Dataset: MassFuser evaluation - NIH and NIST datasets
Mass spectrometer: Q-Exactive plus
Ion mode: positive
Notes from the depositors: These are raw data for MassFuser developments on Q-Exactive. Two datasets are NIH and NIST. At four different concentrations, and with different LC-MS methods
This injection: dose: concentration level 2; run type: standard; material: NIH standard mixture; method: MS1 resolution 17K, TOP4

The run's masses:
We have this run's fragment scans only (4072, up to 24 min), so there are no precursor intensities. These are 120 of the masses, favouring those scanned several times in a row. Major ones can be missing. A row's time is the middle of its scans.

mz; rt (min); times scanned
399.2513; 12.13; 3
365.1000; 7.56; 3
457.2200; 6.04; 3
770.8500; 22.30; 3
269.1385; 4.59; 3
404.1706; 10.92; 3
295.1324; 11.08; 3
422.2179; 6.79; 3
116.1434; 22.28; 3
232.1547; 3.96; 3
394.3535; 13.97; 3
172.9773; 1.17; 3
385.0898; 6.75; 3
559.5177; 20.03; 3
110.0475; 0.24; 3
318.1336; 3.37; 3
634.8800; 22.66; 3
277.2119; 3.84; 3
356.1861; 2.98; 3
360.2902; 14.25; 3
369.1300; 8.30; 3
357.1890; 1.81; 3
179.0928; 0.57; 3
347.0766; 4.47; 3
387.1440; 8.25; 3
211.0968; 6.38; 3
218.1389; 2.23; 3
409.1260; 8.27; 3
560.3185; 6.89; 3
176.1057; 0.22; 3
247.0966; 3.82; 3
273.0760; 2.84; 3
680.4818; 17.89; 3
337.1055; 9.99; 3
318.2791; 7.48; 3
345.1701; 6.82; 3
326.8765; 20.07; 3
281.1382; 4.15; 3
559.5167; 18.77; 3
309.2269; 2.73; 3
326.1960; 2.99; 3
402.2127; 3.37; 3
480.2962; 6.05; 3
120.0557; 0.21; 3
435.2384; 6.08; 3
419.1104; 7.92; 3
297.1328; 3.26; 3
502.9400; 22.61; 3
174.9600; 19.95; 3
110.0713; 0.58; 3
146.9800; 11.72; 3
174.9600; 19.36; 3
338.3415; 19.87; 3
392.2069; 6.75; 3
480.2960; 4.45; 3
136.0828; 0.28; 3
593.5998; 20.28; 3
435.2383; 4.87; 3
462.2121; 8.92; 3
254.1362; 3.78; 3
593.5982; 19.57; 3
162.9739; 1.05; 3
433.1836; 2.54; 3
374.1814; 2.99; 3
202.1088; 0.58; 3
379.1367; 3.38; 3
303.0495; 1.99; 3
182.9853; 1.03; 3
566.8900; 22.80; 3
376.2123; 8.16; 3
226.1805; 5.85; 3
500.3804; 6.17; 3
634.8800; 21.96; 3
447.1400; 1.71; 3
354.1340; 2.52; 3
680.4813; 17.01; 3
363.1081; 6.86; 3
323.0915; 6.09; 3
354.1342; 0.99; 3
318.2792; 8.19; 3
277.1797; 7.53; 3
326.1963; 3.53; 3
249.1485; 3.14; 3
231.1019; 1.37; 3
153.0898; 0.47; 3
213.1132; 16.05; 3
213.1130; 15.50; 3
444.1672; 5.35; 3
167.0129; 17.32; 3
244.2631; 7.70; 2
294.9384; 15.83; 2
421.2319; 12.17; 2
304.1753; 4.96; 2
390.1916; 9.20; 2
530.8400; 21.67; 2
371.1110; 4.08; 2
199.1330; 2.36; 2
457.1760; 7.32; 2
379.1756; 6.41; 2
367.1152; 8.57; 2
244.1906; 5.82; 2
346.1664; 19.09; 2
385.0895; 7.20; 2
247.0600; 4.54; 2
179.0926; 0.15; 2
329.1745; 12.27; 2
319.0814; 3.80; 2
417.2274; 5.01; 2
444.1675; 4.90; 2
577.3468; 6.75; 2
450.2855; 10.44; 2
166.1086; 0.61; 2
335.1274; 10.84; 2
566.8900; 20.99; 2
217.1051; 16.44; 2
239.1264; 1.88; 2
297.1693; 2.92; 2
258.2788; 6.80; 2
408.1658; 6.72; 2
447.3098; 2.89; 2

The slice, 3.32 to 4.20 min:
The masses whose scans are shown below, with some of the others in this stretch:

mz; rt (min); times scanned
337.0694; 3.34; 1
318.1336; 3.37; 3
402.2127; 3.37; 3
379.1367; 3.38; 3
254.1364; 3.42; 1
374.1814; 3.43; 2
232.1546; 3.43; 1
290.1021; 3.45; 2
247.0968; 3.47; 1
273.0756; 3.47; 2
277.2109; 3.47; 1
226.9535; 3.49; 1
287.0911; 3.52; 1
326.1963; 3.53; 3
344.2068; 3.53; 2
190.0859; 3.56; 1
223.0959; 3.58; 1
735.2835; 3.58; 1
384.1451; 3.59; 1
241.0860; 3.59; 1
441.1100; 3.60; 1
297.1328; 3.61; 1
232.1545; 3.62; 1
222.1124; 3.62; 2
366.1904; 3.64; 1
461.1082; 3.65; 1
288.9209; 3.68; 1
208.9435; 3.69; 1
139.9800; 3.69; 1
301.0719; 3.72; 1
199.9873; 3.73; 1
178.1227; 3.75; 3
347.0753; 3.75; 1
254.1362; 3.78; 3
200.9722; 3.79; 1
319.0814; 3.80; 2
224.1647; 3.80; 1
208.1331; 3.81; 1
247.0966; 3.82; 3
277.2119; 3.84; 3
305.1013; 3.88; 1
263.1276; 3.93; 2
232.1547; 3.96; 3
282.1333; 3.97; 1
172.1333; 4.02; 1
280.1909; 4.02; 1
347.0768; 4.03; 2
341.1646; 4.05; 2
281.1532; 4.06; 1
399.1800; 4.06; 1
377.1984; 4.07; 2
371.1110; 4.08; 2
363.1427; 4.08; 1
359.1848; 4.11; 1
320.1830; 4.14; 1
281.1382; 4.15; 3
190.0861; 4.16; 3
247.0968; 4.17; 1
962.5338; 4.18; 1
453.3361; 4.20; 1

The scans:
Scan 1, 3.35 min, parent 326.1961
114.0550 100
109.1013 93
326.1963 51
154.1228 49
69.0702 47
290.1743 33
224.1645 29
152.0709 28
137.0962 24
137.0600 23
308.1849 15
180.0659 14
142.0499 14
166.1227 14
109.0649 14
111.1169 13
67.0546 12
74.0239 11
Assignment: Ion formula C17H28NO5+; adduct and structure open. Confidence 1.00.
Annotated peaks:
  326.1963 = precursor
  308.1849 = C17H26NO4+ (loss of H2O)
  290.1743 = C17H24NO3+ (loss of 2 H2O)
  224.1645 = C13H22NO2+
  180.0659 = C9H10NO3+
  166.1227 = C10H16NO+
  154.1228 = C9H16NO+
  152.0709 = C8H10NO2+
  142.0499 = C6H8NO3+
  137.0962 = C9H13O+
  137.0600 = C8H9O2+
  114.0550 = C5H8NO2+
  111.1169 = C8H15+
  109.1013 = C8H13+
  109.0649 = C7H9O+
  74.0239 = C2H4NO2+
  69.0702 = C5H9+
  67.0546 = C5H7+

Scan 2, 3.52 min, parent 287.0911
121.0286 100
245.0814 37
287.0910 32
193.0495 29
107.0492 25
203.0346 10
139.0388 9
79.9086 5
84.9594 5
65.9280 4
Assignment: licochalcone B, C16H14O5, [M+H]+, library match (level 2). SMILES COc1c(C=CC(=O)c2ccc(O)cc2)ccc(O)c1O.
Annotated peaks:
  287.0910 = precursor
  245.0814 = C14H13O4+ (loss of C2H2O)
  193.0495 = C10H9O4+ (loss of C6H6O)
  139.0388 = C7H7O3+
  121.0286 = C7H5O2+
  107.0492 = C7H7O+

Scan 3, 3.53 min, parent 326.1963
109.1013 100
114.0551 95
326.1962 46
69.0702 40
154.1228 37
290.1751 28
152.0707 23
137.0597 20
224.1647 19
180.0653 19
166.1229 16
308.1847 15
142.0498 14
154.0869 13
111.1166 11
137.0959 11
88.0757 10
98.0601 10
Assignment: Ion formula C17H28NO5+; adduct and structure open. Confidence 1.00.
Annotated peaks:
  326.1962 = precursor
  308.1847 = C17H26NO4+ (loss of H2O)
  290.1751 = C17H24NO3+ (loss of 2 H2O)
  224.1647 = C13H22NO2+
  180.0653 = C9H10NO3+
  166.1229 = C10H16NO+
  154.1228 = C9H16NO+
  154.0869 = C8H12NO2+
  152.0707 = C8H10NO2+
  142.0498 = C6H8NO3+
  137.0959 = C9H13O+
  137.0597 = C8H9O2+
  114.0551 = C5H8NO2+
  111.1166 = C8H15+
  109.1013 = C8H13+
  98.0601 = C5H8NO+
  88.0757 = C4H10NO+
  69.0702 = C5H9+

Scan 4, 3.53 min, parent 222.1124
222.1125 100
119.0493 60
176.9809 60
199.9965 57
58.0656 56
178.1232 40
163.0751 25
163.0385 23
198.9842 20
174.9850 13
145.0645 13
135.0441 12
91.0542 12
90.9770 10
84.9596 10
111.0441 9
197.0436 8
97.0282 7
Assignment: Tentative composition C12H16NO3+. Confidence 0.77.
Annotated peaks:
  222.1125 = precursor
  178.1232 = C11H16NO+ (loss of CO2)
  163.0751 = C10H11O2+ (loss of C2H5NO)
  163.0385 = C9H7O3+ (loss of C3H9N)
  145.0645 = C10H9O+ (loss of C2H7NO2)
  135.0441 = C8H7O2+ (loss of C4H9NO)
  119.0493 = C8H7O+
  111.0441 = C6H7O2+
  97.0282 = C5H5O2+
  91.0542 = C7H7+
  58.0656 = C3H8N+

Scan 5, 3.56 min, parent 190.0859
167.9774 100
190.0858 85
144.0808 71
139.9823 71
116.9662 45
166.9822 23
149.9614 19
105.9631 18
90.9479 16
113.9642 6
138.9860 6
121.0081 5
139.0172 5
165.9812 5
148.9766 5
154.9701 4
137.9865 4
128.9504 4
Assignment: Tentative composition C11H12NO2+. Much of the strong signal is not assigned to this ion.

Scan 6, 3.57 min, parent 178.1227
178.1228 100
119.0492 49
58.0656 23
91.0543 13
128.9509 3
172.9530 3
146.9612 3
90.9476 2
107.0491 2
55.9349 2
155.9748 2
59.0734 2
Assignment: Ion formula C11H16NO+; adduct and structure open. Confidence 1.00.
Ranked candidates for C11H16NO [M]+:
  (3-formylphenyl)methyl-trimethylazanium, C[N+](C)(C)Cc1cccc(C=O)c1 (0.18)
  (2-formylphenyl)methyl-trimethylazanium, C[N+](C)(C)Cc1ccccc1C=O (0.18)
  trimethyl(phenacyl)azanium, C[N+](C)(C)CC(=O)c1ccccc1 (0.16)
  (4-formylphenyl)methyl-trimethylazanium, C[N+](C)(C)Cc1ccc(C=O)cc1 (0.04)
  other (0.44)
Annotated peaks:
  178.1228 = precursor
  119.0492 = C8H7O+ (loss of C3H9N)
  91.0543 = C7H7+ (loss of C4H9NO)
  58.0656 = C3H8N+

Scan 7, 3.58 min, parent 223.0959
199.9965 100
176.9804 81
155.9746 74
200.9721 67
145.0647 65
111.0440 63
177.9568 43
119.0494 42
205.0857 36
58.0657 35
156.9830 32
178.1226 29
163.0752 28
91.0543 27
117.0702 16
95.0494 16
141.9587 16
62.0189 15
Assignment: C12H15O4+; most likely C12H14O4 as [M+H]+. No structure assigned. Much of the strong signal is not assigned to this ion.

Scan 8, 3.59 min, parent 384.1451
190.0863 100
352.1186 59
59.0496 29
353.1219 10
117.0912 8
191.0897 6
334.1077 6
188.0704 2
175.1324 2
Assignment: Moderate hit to Rhoeadine, COC1OC2c3cc4c(cc3CCN(C)C2c2ccc3c(c21)OCO3)OCO4; C21H21NO6 as [M+H]+. The formula is firmer than the structure.
Annotated peaks:
  352.1186 = C20H18NO5+ (loss of CH4O)
  334.1077 = C20H16NO4+
  190.0863 = C11H12NO2+
  188.0704 = C11H10NO2+

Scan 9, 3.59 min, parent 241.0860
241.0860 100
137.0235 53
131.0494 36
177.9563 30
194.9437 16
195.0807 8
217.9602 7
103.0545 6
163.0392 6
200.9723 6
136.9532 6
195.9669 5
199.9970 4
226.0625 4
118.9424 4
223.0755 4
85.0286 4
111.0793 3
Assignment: Tentatively 6-Hydroxyflavanone, O=C1CC(c2ccccc2)Oc2ccc(O)cc21 or a related isomer (C15H12O3, [M+H]+). Confidence 0.62.
Ranked candidates for C15H12O3 [M+H]+:
  6-Hydroxyflavanone, O=C1CC(c2ccccc2)Oc2ccc(O)cc21 (0.42)
  7-Hydroxyflavanone, O=C1CC(c2ccccc2)Oc2cc(O)ccc21 (0.30)
  2',4'-Dihydroxychalcone, O=C(C=Cc1ccccc1)c1ccc(O)cc1O (0.16)
  2',5'-dihydroxychalcone, O=C(C=Cc1ccccc1)c1cc(O)ccc1O (0.03)
  other (0.09)
Annotated peaks:
  241.0860 = precursor
  223.0755 = C15H11O2+ (loss of H2O)
  195.0807 = C14H11O+ (loss of CH2O2)
  163.0392 = C9H7O3+ (loss of C6H6)
  137.0235 = C7H5O3+
  131.0494 = C9H7O+
  103.0545 = C8H7+
  85.0286 = C4H5O2+

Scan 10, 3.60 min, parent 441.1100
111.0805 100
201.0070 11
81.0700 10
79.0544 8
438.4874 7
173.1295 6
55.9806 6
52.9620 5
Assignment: Fragments with one fitting formula: 81.0700 C6H9+, 79.0544 C6H7+.

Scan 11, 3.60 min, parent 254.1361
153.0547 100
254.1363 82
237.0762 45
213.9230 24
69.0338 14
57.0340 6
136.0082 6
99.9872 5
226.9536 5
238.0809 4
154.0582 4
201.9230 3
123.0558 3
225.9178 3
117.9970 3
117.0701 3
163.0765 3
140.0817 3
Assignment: C11H21NNaO4+; most likely C11H21NO4 as [M+Na]+. No structure assigned. Confidence 0.92. Likely class: Carboxylic acids and derivatives. Another ion of the same compound would help confirm this.
Annotated peaks:
  254.1363 = precursor
  153.0547 = C8H9O3+
  69.0338 = C4H5O+
  57.0340 = C3H5O+

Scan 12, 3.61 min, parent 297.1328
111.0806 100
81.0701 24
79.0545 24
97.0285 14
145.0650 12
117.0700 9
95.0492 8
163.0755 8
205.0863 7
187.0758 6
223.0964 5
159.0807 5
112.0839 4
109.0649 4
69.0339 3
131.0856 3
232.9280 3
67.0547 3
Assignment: Tentative composition C15H21O6+. Confidence 0.69.
Annotated peaks:
  223.0964 = C12H15O4+ (loss of C3H6O2)
  205.0863 = C12H13O3+ (loss of C3H8O3)
  187.0758 = C12H11O2+
  163.0755 = C10H11O2+
  159.0807 = C11H11O+
  145.0650 = C10H9O+
  117.0700 = C9H9+
  111.0806 = C7H11O+
  109.0649 = C7H9O+
  97.0285 = C5H5O2+
  95.0492 = C6H7O+
  81.0701 = C6H9+
  79.0545 = C6H7+

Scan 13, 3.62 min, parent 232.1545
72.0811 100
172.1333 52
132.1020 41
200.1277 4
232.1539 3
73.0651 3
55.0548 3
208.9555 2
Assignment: methyl 2-[(2-hydroxy-3-methylbutanoyl)amino]-3-methylbutanoate [IIN-based: Match], C11H21NO4, [M+H]+, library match (level 2). SMILES COC(=O)C(NC(=O)C(O)C(C)C)C(C)C.
Annotated peaks:
  232.1539 = precursor
  200.1277 = C10H18NO3+ (loss of CH4O)
  172.1333 = C9H18NO2+ (loss of C2H4O2)
  132.1020 = C6H14NO2+
  73.0651 = C4H9O+
  72.0811 = C4H10N+ valine immonium
  55.0548 = C4H7+

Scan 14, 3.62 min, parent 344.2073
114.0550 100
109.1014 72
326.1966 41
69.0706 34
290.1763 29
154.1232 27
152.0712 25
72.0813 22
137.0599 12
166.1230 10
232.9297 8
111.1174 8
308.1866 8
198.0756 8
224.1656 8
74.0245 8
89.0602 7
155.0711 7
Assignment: Level 3: C17H29NO6 | [M+H]+ | 3-hydroxy-6-[[(E)-3-hydroxy-2,4-dimethylhept-4-enoyl]amino]-2,4-dimethyl-5-oxohexanoic acid or isomer | CCC=C(C)C(O)C(C)C(=O)NCC(=O)C(C)C(O)C(C)C(=O)O.
Annotated peaks:
  326.1966 = C17H28NO5+ (loss of H2O)
  308.1866 = C17H26NO4+ (loss of 2 H2O)
  290.1763 = C17H24NO3+ (loss of 3 H2O)
  224.1656 = C13H22NO2+
  198.0756 = C9H12NO4+
  166.1230 = C10H16NO+
  155.0711 = C8H11O3+
  154.1232 = C9H16NO+
  152.0712 = C8H10NO2+
  137.0599 = C8H9O2+
  114.0550 = C5H8NO2+
  111.1174 = C8H15+
  109.1014 = C8H13+
  89.0602 = C4H9O2+
  74.0245 = C2H4NO2+
  69.0706 = C5H9+

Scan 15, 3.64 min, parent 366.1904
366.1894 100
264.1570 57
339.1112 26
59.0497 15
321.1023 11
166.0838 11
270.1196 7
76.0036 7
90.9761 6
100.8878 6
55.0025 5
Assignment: [M+Na]+ of C17H29NO6; best candidate, uncertain: CCC=C(C)C(O)C(C)C(=O)NCC(=O)C(C)C(O)C(C)C(=O)O. Confidence 0.67. Likely class: Hydroxy acids and derivatives. This scan alone may not settle the call.
Ranked candidates for C17H29NO6 [M+Na]+:
  CCC=C(C)C(O)C(C)C(=O)NCC(=O)C(C)C(O)C(C)C(=O)O (0.67)
  other (0.33)
Annotated peaks:
  366.1894 = precursor
  264.1570 = C13H23NNaO3+
  166.0838 = C7H13NNaO2+
  76.0036 = CH2NO3+
  59.0497 = C3H7O+

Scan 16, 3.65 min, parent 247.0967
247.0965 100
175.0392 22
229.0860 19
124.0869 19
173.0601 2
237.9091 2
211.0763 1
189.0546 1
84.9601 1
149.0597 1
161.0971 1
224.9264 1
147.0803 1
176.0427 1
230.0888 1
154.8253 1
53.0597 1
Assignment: [M+H]+ of C14H14O4; best candidate, uncertain: Marmesin, CC(C)(O)C1Cc2cc3ccc(=O)oc3cc2O1. Confidence 0.58. Likely class: Coumarins and derivatives.
Ranked candidates for C14H14O4 [M+H]+:
  Marmesin, CC(C)(O)C1Cc2cc3ccc(=O)oc3cc2O1 (0.58)
  Aegelinol, CC1(C)Oc2cc3oc(=O)ccc3cc2CC1O (0.07)
  CC1(C)Oc2ccc3oc(=O)ccc3c2CC1O (0.03)
  other (0.32)
Annotated peaks:
  247.0965 = precursor
  229.0860 = C14H13O3+ (loss of H2O)
  211.0763 = C14H11O2+ (loss of 2 H2O)
  189.0546 = C11H9O3+ (loss of C3H6O)
  175.0392 = C10H7O3+ (loss of C4H8O)
  173.0601 = C11H9O2+ (loss of C3H6O2)
  161.0971 = C11H13O+ (loss of C3H2O3)
  149.0597 = C9H9O2+ (loss of C5H6O2)
  147.0803 = C10H11O+

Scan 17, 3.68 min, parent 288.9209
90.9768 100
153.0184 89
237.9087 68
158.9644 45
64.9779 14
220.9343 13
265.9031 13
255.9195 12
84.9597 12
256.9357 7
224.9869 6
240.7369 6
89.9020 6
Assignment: Reads as inorganic or metal-containing ion. Confidence 0.80.

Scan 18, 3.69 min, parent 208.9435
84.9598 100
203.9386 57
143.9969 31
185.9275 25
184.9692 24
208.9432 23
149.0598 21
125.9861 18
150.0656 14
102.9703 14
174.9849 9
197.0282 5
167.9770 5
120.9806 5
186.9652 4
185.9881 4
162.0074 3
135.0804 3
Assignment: Reads as inorganic or metal-containing ion. Confidence 0.80.

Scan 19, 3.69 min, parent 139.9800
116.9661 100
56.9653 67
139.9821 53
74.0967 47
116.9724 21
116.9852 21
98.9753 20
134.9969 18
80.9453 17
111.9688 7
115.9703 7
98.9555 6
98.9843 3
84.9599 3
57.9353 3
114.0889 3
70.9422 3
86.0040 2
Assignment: Reads as inorganic or metal-containing ion. Confidence 0.80.

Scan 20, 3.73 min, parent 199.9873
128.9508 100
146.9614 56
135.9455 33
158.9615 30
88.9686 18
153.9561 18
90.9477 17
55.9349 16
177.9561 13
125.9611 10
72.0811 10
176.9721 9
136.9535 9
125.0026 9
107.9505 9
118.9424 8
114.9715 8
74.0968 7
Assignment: Reads as inorganic or metal-containing ion. Confidence 0.80.

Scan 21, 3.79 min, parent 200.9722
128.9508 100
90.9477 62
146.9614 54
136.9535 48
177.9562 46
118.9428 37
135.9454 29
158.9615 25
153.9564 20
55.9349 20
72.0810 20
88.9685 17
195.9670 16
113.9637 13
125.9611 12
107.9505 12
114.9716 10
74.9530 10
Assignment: Reads as inorganic or metal-containing ion. Confidence 0.80.

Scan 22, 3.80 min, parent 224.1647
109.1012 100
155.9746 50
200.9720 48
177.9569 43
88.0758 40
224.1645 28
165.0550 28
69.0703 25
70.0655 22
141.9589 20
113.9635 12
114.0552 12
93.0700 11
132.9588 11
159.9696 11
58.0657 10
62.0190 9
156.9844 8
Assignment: Tentative composition C13H22NO2+.

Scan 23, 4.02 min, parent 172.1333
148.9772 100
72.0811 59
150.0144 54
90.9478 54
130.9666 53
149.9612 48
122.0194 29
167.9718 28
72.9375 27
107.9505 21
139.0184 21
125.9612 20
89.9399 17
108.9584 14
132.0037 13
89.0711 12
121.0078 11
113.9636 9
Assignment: Tentative composition C9H18NO2+. May be an in-source fragment. Much of the strong signal is not assigned to this ion.

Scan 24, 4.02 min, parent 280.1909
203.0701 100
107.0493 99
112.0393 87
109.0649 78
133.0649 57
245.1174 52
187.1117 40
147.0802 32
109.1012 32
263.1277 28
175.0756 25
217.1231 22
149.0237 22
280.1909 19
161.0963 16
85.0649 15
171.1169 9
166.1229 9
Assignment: Fragments with one fitting formula: 166.1229 C10H16NO+, 112.0393 C5H6NO2+, 109.1012 C8H13+, 109.0649 C7H9O+, 107.0493 C7H7O+, 85.0649 C5H9O+.

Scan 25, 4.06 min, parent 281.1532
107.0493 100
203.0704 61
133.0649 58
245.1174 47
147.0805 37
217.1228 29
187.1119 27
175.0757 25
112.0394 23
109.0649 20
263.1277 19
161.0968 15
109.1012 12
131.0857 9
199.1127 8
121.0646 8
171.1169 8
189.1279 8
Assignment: Tentative composition C19H21O2+. Confidence 0.56.
Annotated peaks:
  217.1228 = C14H17O2+ (loss of C5H4)
  199.1127 = C14H15O+ (loss of C5H6O)
  189.1279 = C13H17O+ (loss of C6H4O)
  187.1119 = C13H15O+ (loss of C6H6O)
  175.0757 = C11H11O2+
  171.1169 = C13H15+
  161.0968 = C11H13O+
  147.0805 = C10H11O+
  133.0649 = C9H9O+
  131.0857 = C10H11+
  121.0646 = C8H9O+
  109.1012 = C8H13+
  109.0649 = C7H9O+
  107.0493 = C7H7O+

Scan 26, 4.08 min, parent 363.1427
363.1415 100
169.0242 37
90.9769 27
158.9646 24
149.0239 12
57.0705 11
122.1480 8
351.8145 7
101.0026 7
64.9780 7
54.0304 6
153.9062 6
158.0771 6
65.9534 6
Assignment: Tentative composition C18H20N4NaO3+. Another ion of the same compound would help confirm this.

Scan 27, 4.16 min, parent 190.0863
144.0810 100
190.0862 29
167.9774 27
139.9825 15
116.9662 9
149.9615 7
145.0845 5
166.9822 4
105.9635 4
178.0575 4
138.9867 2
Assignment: Tentative composition C11H12NO2+. Confidence 0.62. Likely class: Indoles and derivatives.
Annotated peaks:
  190.0862 = precursor
  144.0810 = C10H10N+ (loss of CH2O2)

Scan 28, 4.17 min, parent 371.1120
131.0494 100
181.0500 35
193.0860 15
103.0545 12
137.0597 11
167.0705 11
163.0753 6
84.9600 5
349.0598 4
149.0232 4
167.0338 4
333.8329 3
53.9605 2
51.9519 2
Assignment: C20H19O7+; most likely C20H18O7 as [M+H]+. No structure assigned. Confidence 0.78.
Annotated peaks:
  193.0860 = C11H13O3+
  181.0500 = C9H9O4+
  167.0705 = C9H11O3+
  167.0338 = C8H7O4+
  163.0753 = C10H11O2+
  149.0232 = C8H5O3+
  137.0597 = C8H9O2+
  131.0494 = C9H7O+
  103.0545 = C8H7+

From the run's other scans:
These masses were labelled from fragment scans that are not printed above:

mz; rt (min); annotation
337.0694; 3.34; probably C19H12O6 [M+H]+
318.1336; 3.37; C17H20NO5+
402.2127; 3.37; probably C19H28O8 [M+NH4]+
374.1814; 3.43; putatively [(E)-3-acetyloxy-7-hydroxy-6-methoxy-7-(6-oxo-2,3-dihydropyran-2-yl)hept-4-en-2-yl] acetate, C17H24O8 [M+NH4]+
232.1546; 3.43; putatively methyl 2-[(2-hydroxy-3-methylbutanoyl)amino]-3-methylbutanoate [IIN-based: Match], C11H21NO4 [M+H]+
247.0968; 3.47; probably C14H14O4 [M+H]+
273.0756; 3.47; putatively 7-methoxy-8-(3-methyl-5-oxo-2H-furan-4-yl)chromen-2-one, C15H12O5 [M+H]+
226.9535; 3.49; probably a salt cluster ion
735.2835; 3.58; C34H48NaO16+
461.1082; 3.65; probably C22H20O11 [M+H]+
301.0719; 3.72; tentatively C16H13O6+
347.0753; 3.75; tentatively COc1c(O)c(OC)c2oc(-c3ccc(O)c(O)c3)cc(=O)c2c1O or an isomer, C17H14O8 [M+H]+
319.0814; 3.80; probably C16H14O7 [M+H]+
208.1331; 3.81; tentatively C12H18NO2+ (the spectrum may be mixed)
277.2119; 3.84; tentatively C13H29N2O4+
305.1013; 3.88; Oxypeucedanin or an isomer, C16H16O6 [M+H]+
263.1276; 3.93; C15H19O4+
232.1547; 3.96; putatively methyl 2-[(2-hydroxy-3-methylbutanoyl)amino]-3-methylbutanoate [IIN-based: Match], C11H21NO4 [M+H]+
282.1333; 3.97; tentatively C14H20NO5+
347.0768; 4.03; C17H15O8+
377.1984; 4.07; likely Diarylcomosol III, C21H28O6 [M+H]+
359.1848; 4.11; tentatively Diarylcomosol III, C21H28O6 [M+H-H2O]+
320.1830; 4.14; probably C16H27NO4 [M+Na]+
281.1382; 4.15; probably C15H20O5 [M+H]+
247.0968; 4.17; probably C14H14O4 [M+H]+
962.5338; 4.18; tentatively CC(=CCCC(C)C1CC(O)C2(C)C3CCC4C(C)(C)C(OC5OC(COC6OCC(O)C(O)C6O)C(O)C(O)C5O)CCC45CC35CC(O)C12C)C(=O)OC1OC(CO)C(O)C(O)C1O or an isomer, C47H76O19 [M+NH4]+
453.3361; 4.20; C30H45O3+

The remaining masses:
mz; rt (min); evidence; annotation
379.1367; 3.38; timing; probably [M+Na]+ of the molecule that gives 374.1814 (C17H24O8)
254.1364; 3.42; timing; probably [M+Na]+ of the molecule that gives 232.1546 (C11H21NO4)
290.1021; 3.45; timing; probably [M+NH4]+ of the molecule that gives 273.0756 (C15H12O5)
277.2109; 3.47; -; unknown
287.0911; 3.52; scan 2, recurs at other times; putatively licochalcone B, C16H14O5 [M+H]+ (perhaps background, or a peak's tail)
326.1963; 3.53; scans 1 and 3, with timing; probably [M+H-H2O]+ of the molecule that gives 344.2068 (C17H29NO6)
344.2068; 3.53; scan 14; tentatively 3-hydroxy-6-[[(E)-3-hydroxy-2,4-dimethylhept-4-enoyl]amino]-2,4-dimethyl-5-oxohexanoic acid or an isomer, C17H29NO6 [M+H]+
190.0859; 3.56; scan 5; tentatively C11H12NO2+ (the spectrum may be mixed)
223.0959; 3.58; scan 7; probably C12H14O4 [M+H]+ (the spectrum may be mixed)
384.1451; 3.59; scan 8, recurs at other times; tentatively Rhoeadine or an isomer, C21H21NO6 [M+H]+ (perhaps background, or a peak's tail)
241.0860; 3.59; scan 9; tentatively 6-Hydroxyflavanone or an isomer, C15H12O3 [M+H]+
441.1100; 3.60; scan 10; unknown
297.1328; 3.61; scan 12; tentatively C15H21O6+
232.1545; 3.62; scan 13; putatively methyl 2-[(2-hydroxy-3-methylbutanoyl)amino]-3-methylbutanoate [IIN-based: Match], C11H21NO4 [M+H]+
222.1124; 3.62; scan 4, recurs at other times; tentatively C12H16NO3+ (perhaps background, or a peak's tail)
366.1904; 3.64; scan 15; tentatively CCC=C(C)C(O)C(C)C(=O)NCC(=O)C(C)C(O)C(C)C(=O)O, C17H29NO6 [M+Na]+
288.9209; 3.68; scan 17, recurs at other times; probably an inorganic or metal-containing ion (perhaps background, or a peak's tail)
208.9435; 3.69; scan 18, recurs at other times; probably an inorganic or metal-containing ion (perhaps background, or a peak's tail)
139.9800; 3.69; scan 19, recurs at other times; probably an inorganic or metal-containing ion (perhaps background, or a peak's tail)
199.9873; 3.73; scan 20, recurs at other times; probably an inorganic or metal-containing ion (perhaps background, or a peak's tail)
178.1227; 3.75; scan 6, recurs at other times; C11H16NO+ (perhaps background, or a peak's tail)
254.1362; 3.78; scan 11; probably C11H21NO4 [M+Na]+
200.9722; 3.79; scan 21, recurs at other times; probably an inorganic or metal-containing ion (perhaps background, or a peak's tail)
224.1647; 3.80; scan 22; tentatively C13H22NO2+
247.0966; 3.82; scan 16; tentatively Marmesin, C14H14O4 [M+H]+
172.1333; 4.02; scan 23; tentatively C9H18NO2+ (the spectrum may be mixed)
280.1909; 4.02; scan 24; unknown
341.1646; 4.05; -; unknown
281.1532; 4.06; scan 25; tentatively C19H21O2+
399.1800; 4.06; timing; probably [M+Na]+ of the molecule that gives 377.1984 (likely Diarylcomosol III)
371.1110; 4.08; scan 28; probably C20H18O7 [M+H]+
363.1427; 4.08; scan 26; tentatively C18H20N4NaO3+
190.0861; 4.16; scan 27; tentatively C11H12NO2+

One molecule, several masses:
- At 3.43 min, 2 masses probably come from one molecule, putatively [(E)-3-acetyloxy-7-hydroxy-6-methoxy-7-(6-oxo-2,3-dihydropyran-2-yl)hept-4-en-2-yl] acetate (C17H24O8): 374.1814 [M+NH4]+ and 379.1367 [M+Na]+.
- At 3.43 min, 2 masses probably come from one molecule, putatively methyl 2-[(2-hydroxy-3-methylbutanoyl)amino]-3-methylbutanoate [IIN-based: Match] (C11H21NO4): 232.1546 [M+H]+ and 254.1364 [M+Na]+.
- At 3.47 min, 2 masses probably come from one molecule, putatively 7-methoxy-8-(3-methyl-5-oxo-2H-furan-4-yl)chromen-2-one (C15H12O5): 273.0756 [M+H]+ and 290.1021 [M+NH4]+.
- At 3.53 min, 2 masses probably come from one molecule, tentatively 3-hydroxy-6-[[(E)-3-hydroxy-2,4-dimethylhept-4-enoyl]amino]-2,4-dimethyl-5-oxohexanoic acid or an isomer (C17H29NO6): 344.2068 [M+H]+ and 326.1963 [M+H-H2O]+.
- At 4.07 min, 2 masses probably come from one molecule, likely Diarylcomosol III (C21H28O6): 377.1984 [M+H]+ and 399.1800 [M+Na]+.